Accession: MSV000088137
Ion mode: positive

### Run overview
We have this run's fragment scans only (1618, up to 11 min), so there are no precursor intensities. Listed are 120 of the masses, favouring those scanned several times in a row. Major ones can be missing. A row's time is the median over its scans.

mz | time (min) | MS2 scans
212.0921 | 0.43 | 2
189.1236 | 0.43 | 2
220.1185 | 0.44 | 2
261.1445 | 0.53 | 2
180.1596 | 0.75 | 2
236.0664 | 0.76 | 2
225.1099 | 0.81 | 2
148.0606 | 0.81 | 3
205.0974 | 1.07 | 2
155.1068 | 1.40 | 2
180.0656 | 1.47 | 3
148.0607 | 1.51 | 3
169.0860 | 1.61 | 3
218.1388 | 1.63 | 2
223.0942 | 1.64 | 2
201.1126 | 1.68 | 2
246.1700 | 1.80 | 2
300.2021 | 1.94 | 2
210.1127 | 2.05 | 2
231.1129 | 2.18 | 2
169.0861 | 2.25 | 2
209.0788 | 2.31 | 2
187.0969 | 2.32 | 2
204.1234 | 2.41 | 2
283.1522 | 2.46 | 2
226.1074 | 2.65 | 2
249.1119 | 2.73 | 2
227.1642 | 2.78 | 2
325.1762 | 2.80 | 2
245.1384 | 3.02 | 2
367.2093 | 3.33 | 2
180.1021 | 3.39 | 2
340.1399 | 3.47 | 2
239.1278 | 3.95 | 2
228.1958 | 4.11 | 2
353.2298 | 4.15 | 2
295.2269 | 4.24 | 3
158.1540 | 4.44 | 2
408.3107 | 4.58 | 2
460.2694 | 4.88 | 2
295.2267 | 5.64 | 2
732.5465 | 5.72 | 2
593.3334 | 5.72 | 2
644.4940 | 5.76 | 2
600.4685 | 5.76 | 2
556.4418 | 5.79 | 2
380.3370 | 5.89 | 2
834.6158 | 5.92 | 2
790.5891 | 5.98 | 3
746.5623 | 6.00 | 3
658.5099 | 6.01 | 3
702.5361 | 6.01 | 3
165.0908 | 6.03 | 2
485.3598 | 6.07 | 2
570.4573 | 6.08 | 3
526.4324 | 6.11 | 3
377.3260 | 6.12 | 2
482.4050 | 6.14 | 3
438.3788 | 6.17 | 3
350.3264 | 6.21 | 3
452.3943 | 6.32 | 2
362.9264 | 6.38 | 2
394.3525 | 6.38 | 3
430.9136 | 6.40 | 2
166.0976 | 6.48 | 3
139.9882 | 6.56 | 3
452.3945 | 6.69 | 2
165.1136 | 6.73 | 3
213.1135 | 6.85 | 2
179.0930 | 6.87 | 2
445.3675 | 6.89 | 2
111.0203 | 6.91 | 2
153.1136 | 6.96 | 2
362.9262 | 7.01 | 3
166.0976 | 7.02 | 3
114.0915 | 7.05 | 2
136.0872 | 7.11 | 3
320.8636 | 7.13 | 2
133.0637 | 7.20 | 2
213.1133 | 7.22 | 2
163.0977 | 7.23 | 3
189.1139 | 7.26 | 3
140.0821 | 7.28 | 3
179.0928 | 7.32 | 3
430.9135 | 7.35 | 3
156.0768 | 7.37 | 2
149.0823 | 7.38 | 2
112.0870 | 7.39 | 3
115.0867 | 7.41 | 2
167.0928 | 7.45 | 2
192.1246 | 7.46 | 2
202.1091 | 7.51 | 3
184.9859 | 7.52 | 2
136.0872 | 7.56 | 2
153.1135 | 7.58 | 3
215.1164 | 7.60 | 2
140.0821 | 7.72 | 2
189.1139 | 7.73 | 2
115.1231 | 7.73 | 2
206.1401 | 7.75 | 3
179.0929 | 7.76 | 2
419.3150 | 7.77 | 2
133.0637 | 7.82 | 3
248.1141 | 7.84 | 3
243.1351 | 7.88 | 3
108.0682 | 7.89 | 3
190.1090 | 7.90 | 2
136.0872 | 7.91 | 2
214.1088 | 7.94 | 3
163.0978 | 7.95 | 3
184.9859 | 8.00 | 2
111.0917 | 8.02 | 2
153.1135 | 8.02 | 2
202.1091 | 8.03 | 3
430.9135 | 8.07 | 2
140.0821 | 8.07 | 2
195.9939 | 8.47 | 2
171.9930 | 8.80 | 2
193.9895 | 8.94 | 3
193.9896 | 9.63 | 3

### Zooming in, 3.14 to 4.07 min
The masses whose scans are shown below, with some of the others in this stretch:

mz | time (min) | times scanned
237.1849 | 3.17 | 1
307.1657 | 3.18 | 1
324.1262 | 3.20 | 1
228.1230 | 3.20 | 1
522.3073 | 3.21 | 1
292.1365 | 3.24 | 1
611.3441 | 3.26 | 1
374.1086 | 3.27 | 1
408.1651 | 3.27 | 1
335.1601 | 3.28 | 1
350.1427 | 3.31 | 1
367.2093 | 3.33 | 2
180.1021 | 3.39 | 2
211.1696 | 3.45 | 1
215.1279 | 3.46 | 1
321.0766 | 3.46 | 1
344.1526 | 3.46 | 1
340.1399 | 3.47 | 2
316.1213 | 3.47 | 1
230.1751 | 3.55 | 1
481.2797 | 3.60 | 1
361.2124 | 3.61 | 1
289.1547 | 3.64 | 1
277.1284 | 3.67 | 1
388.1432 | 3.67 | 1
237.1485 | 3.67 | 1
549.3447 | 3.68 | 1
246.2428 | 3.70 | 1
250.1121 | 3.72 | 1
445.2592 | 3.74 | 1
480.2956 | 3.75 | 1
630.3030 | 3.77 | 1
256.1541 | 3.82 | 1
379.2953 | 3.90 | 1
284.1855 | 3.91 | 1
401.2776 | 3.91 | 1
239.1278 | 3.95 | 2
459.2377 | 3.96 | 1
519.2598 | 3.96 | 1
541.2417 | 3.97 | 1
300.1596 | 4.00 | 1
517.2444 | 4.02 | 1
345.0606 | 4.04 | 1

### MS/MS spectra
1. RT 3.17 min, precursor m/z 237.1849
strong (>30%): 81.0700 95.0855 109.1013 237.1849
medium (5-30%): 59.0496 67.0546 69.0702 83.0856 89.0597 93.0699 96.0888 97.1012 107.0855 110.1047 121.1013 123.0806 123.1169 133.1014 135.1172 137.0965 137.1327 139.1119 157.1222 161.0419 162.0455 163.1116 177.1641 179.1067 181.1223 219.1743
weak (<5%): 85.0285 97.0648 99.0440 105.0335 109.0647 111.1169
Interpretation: Likely formula C15H24O2 ([M+H]+, ion C15H25O2+). Estimated probability 0.86.
Fragment ions:
59.0496 C3H7O+
67.0546 C5H7+
69.0702 C5H9+
81.0700 C6H9+
83.0856 C6H11+
85.0285 C4H5O2+
93.0699 C7H9+
95.0855 C7H11+
97.0648 C6H9O+
97.1012 C7H13+
99.0440 C5H7O2+
105.0335 C7H5O+
107.0855 C8H11+
109.0647 C7H9O+
109.1013 C8H13+
111.1169 C8H15+
121.1013 C9H13+
123.0806 C8H11O+
123.1169 C9H15+
133.1014 C10H13+
135.1172 C10H15+
137.0965 C9H13O+
137.1327 C10H17+
139.1119 C9H15O+ loss of C6H10O
157.1222 C9H17O2+ loss of C6H8
163.1116 C11H15O+ loss of C4H10O
177.1641 C13H21+ loss of C2H4O2
179.1067 C11H15O2+ loss of C4H10
181.1223 C11H17O2+ loss of C4H8
219.1743 C15H23O+ loss of H2O
237.1849 precursor

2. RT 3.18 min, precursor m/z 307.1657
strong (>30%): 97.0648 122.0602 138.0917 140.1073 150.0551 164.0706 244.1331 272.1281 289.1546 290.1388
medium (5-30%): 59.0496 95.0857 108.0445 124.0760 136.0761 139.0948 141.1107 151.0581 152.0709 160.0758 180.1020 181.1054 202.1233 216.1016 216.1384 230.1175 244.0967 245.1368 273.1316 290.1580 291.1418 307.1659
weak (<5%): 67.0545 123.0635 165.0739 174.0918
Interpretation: The ion is C16H23N2O4+. Estimated probability 0.98.
Fragment ions:
59.0496 C3H7O+
67.0545 C5H7+
95.0857 C7H11+
97.0648 C6H9O+
108.0445 C6H6NO+
122.0602 C7H8NO+
124.0760 C7H10NO+
136.0761 C8H10NO+
138.0917 C8H12NO+
140.1073 C8H14NO+
150.0551 C8H8NO2+
152.0709 C8H10NO2+
160.0758 C10H10NO+
164.0706 C9H10NO2+
174.0918 C11H12NO+
180.1020 C10H14NO2+
202.1233 C13H16NO+
216.1016 C13H14NO2+ loss of C3H9NO2
216.1384 C14H18NO+ loss of C2H5NO3
230.1175 C14H16NO2+ loss of C2H7NO2
244.0967 C14H14NO3+
244.1331 C15H18NO2+ loss of CH5NO2
272.1281 C16H18NO3+ loss of H2O + NH3
289.1546 C16H21N2O3+ loss of H2O
290.1388 C16H20NO4+ loss of NH3
307.1659 precursor

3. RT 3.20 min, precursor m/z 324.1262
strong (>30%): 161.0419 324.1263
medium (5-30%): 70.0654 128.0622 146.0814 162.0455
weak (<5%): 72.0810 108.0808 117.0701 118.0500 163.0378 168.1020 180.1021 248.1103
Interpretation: Likely formula C16H21NO4S ([M+H]+, ion C16H22NO4S+). Estimated probability 0.91. Class: Benzothiophenes.
Fragment ions:
70.0654 C4H8N+
146.0814 C6H12NO3+
161.0419 C10H9S+
324.1263 precursor

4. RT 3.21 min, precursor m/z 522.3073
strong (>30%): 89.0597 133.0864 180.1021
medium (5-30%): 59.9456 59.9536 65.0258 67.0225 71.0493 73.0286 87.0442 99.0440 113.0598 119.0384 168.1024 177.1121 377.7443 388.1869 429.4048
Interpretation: Low-mass fragments fit 168.1024 C9H14NO2+, 133.0864 C6H13O3+, 113.0598 C6H9O2+, 99.0440 C5H7O2+, 89.0597 C4H9O2+, 87.0442 C4H7O2+, 73.0286 C3H5O2+, 71.0493 C4H7O+. Candidate ion formulas, none certain: C28H44NO8+, score 0.20.

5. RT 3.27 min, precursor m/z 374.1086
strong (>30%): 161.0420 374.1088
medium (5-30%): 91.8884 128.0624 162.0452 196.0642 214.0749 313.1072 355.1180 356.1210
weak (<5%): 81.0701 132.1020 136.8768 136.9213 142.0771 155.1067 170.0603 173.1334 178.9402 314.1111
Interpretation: Best ion formula, uncertain: C19H21ClN3OS+. Estimated probability 0.55.
Fragment ions:
161.0420 C10H9S+
170.0603 C11H8NO+
196.0642 C9H11ClN3+
214.0749 C9H13ClN3O+
374.1088 precursor

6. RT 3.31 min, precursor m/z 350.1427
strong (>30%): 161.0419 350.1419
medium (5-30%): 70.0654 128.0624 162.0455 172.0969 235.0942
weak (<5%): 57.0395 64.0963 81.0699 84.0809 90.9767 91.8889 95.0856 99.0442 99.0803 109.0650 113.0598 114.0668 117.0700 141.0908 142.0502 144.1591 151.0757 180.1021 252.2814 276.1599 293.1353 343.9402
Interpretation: Best ion formula, uncertain: C18H24NO4S+. Estimated probability 0.58. Class: Benzothiophenes.
Fragment ions:
70.0654 C4H8N+
109.0650 C7H9O+
161.0419 C10H9S+
172.0969 C8H14NO3+
180.1021 C10H14NO2+
350.1419 precursor
Chance of each structure for C18H23NO4S [M+H]+:
COC(=O)OC1CN(CCCOCCc2ccc3sccc3c2)C1, p=0.39
none of these, p=0.61

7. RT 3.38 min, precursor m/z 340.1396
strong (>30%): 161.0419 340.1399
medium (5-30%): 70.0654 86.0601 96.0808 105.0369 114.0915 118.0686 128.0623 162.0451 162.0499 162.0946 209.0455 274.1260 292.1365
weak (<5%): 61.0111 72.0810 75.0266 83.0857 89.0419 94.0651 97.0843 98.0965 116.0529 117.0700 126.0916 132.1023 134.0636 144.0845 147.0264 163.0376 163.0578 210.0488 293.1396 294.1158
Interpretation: Losses from the precursor: CH4S to 292.1365. Candidate ion formulas, none certain: C17H26NO2S2+, score 0.76. The first would be C17H25NO2S2 as [M+H]+. Assuming C17H26NO2S2+: fragments: 292.1365 C16H22NO2S+, 274.1260 C16H20NOS+, 209.0455 C11H13S2+, 163.0578 C10H11S+, 162.0946 C7H16NOS+, 161.0419 C10H9S+, 118.0686 C5H12NS+, 114.0915 C6H12NO+, 105.0369 C4H9OS+, 96.0808 C6H10N+, 86.0601 C4H8NO+, 70.0654 C4H8N+, 61.0111 C2H5S+.

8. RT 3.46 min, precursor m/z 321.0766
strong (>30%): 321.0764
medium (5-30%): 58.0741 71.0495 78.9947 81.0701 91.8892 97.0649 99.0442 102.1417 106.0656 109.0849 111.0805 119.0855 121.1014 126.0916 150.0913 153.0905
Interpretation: Best ion formula, uncertain: C14H18NaO5S+. This ion alone may not settle the call. Estimated probability 0.81.
Fragment ions:
71.0495 C4H7O+
81.0701 C6H9+
97.0649 C6H9O+
99.0442 C5H7O2+
111.0805 C7H11O+
119.0855 C9H11+
121.1014 C9H13+
153.0905 C9H13O2+
321.0764 precursor

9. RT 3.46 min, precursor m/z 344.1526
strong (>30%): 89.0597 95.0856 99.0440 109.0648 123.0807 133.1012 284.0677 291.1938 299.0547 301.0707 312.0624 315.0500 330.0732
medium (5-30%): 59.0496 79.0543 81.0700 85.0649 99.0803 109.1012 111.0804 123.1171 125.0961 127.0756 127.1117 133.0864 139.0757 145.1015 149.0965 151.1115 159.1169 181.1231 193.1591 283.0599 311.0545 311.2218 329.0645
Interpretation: Low-mass fragments fit 159.1169 C12H15+, 151.1115 C10H15O+, 149.0965 C10H13O+, 145.1015 C11H13+, 139.0757 C8H11O2+, 133.1012 C10H13+, 133.0864 C6H13O3+, 127.1117 C8H15O+, 127.0756 C7H11O2+, 125.0961 C8H13O+, 123.1171 C9H15+, 123.0807 C8H11O+, 111.0804 C7H11O+, 109.1012 C8H13+, 109.0648 C7H9O+, 99.0803 C6H11O+, 99.0440 C5H7O2+, 95.0856 C7H11+, 89.0597 C4H9O2+, 85.0649 C5H9O+, 81.0700 C6H9+, 79.0543 C6H7+, 59.0496 C3H7O+.

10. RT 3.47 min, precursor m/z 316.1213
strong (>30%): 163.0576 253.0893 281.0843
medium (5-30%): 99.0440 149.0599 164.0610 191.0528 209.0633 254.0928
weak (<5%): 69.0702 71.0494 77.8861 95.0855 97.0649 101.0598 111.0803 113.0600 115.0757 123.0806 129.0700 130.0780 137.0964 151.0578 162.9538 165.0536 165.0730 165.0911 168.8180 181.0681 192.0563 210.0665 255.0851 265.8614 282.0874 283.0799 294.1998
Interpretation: Best ion formula, uncertain: C14H22NO5S+. This ion alone may not settle the call. Estimated probability 0.60.
Fragment ions:
99.0440 C5H7O2+
149.0599 C9H9O2+
163.0576 C10H11S+
191.0528 C11H11OS+
209.0633 C11H13O2S+
253.0893 C13H17O3S+ loss of CH5NO2
281.0843 C14H17O4S+ loss of H2O + NH3

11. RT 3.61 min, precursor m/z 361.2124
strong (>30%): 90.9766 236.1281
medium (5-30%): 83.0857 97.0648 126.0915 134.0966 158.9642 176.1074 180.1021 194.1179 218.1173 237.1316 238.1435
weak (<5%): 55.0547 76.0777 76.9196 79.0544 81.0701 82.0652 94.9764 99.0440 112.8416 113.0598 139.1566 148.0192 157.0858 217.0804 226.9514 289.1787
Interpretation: Best ion formula, uncertain: C20H29N2O4+. This scan alone may not settle the call. Estimated probability 0.72.
Fragment ions:
83.0857 C6H11+
97.0648 C6H9O+
99.0440 C5H7O2+
126.0915 C7H12NO+
134.0966 C9H12N+
157.0858 C8H13O3+
176.1074 C11H14NO+
180.1021 C10H14NO2+
194.1179 C11H16NO2+
218.1173 C13H16NO2+
236.1281 C13H18NO3+
238.1435 C13H20NO3+

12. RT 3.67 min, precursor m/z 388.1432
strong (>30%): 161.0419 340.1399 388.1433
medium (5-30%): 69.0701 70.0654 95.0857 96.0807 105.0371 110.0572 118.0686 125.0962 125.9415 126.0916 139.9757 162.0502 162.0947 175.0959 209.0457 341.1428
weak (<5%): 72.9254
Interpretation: Losses from the precursor: CH4S to 340.1399. Low-mass fragments fit 126.0916 C7H12NO+, 125.0962 C8H13O+, 96.0807 C6H10N+, 95.0857 C7H11+, 70.0654 C4H8N+, 69.0701 C5H9+.

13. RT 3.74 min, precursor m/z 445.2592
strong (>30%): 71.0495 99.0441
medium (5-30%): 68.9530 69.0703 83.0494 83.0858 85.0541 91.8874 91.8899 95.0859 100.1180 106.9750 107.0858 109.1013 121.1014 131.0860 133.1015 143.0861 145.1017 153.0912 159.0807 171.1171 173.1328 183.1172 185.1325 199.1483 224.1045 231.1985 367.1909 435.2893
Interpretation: The ion is C26H37O6+. This scan alone may not settle the call. Estimated probability 0.97.
Fragment ions:
69.0703 C5H9+
71.0495 C4H7O+
83.0494 C5H7O+
83.0858 C6H11+
95.0859 C7H11+
99.0441 C5H7O2+
107.0858 C8H11+
109.1013 C8H13+
121.1014 C9H13+
131.0860 C10H11+
133.1015 C10H13+
143.0861 C11H11+
145.1017 C11H13+
153.0912 C9H13O2+
159.0807 C11H11O+
171.1171 C13H15+
173.1328 C13H17+
183.1172 C14H15+
185.1325 C14H17+
199.1483 C15H19+
367.1909 C23H27O4+

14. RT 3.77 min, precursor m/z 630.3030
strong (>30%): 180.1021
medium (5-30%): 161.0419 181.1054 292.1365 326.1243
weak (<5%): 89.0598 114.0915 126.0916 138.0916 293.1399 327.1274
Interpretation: Candidate ion formulas, none certain: C33H48N3O5S2+, score 0.24.

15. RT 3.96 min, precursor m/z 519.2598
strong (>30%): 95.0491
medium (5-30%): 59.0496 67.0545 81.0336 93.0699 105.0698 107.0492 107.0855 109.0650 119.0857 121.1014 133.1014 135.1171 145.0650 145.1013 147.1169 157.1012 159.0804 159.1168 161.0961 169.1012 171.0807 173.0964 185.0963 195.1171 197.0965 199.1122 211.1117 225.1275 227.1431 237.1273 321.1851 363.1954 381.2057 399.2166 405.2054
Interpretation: Best ion formula, uncertain: C28H39O9+. Estimated probability 0.61.
Fragment ions:
59.0496 C3H7O+
67.0545 C5H7+
81.0336 C5H5O+
93.0699 C7H9+
95.0491 C6H7O+
105.0698 C8H9+
107.0492 C7H7O+
107.0855 C8H11+
109.0650 C7H9O+
119.0857 C9H11+
121.1014 C9H13+
133.1014 C10H13+
135.1171 C10H15+
145.0650 C10H9O+
145.1013 C11H13+
147.1169 C11H15+
157.1012 C12H13+
159.0804 C11H11O+
159.1168 C12H15+
161.0961 C11H13O+
169.1012 C13H13+
171.0807 C12H11O+
173.0964 C12H13O+
185.0963 C13H13O+
195.1171 C15H15+
197.0965 C14H13O+
199.1122 C14H15O+
211.1117 C15H15O+
225.1275 C16H17O+
227.1431 C16H19O+
237.1273 C17H17O+
321.1851 C22H25O2+
381.2057 C24H29O4+
399.2166 C24H31O5+
405.2054 C26H29O4+

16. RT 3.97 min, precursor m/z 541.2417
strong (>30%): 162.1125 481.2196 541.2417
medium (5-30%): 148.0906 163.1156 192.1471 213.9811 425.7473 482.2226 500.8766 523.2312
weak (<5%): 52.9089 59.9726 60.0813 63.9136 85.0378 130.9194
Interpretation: The ion is C28H38NaO9+. This ion alone may not settle the call. Some main peaks are unassigned, so the spectrum may be mixed.

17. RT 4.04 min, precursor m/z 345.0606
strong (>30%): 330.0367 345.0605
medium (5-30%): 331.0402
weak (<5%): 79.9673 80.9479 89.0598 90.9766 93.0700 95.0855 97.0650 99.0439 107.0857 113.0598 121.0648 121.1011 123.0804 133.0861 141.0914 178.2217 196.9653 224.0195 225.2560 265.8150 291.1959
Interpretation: Likely formula C17H12O8 ([M+H]+, ion C17H13O8+). This scan alone may not settle the call. Estimated probability 0.75.
Fragment ions:
99.0439 C5H7O2+
330.0367 C16H10O8+•
345.0605 precursor
Chance of each structure for C17H12O8 [M+H]+:
COc1cc2c(=O)oc3c(OC)c(O)cc4c(=O)oc(c1OC)c2c34, p=0.18
COc1c(O)cc2oc(-c3ccc4c(c3)OCO4)c(O)c(=O)c2c1O (in silico), p=0.03
5,3',4'-Trihydroxy-3-methoxy-6,7-methylenedioxyflavone, COc1c(-c2ccc(O)c(O)c2)oc2cc3c(c(O)c2c1=O)OCO3, p=0.03
none of these, p=0.76

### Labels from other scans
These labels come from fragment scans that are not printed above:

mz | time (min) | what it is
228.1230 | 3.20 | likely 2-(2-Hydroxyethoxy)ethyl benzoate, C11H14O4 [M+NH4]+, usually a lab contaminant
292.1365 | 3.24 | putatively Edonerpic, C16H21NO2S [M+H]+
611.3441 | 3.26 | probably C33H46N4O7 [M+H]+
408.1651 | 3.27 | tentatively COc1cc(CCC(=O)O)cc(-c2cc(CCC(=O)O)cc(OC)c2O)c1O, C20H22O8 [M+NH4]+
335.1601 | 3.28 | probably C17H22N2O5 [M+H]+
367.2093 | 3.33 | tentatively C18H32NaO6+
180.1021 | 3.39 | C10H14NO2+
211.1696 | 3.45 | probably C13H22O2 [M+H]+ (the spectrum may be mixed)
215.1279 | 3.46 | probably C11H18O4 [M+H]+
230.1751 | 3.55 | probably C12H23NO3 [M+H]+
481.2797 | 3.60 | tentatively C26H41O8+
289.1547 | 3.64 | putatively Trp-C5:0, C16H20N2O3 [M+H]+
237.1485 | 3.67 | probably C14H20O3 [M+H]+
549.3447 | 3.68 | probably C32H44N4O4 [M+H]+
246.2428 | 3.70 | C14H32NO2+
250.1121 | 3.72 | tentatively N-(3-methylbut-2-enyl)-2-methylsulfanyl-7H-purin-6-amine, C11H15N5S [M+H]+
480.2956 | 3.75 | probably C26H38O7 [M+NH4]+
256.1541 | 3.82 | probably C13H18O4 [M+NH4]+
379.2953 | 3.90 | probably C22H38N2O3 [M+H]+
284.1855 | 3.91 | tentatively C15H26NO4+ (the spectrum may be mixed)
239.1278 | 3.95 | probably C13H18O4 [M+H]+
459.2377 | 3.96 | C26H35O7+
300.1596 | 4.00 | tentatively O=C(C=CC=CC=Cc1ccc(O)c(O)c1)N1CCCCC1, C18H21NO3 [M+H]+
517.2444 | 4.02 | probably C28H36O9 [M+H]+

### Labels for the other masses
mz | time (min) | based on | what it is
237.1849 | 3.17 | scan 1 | probably C15H24O2 [M+H]+
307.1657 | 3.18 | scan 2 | C16H23N2O4+
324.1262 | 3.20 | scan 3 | probably C16H21NO4S [M+H]+
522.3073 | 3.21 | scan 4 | not assigned
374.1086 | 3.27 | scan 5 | tentatively C19H21ClN3OS+
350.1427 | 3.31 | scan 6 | tentatively C18H24NO4S+
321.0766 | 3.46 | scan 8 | tentatively C14H18NaO5S+
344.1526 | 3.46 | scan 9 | not assigned
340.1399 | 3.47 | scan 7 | not assigned
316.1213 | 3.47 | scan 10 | tentatively C14H22NO5S+
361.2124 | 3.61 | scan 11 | tentatively C20H29N2O4+
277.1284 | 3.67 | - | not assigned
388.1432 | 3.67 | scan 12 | not assigned
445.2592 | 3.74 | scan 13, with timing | probably [M+H-H2O]+ of the molecule that gives 480.2956 (C26H38O7)
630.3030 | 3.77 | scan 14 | not assigned
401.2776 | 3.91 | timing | probably [M+Na]+ of the molecule that gives 379.2953 (C22H38N2O3)
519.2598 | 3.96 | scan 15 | tentatively C28H39O9+
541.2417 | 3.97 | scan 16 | probably C28H38NaO9+ (the spectrum may be mixed)
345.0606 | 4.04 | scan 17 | probably C17H12O8 [M+H]+

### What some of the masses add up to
- At 3.75 min, 2 masses probably come from one molecule, C26H38O7: 480.2956 [M+NH4]+ and 445.2592 [M+H-H2O]+.
- At 3.90 min, 2 masses probably come from one molecule, C22H38N2O3: 379.2953 [M+H]+ and 401.2776 [M+Na]+.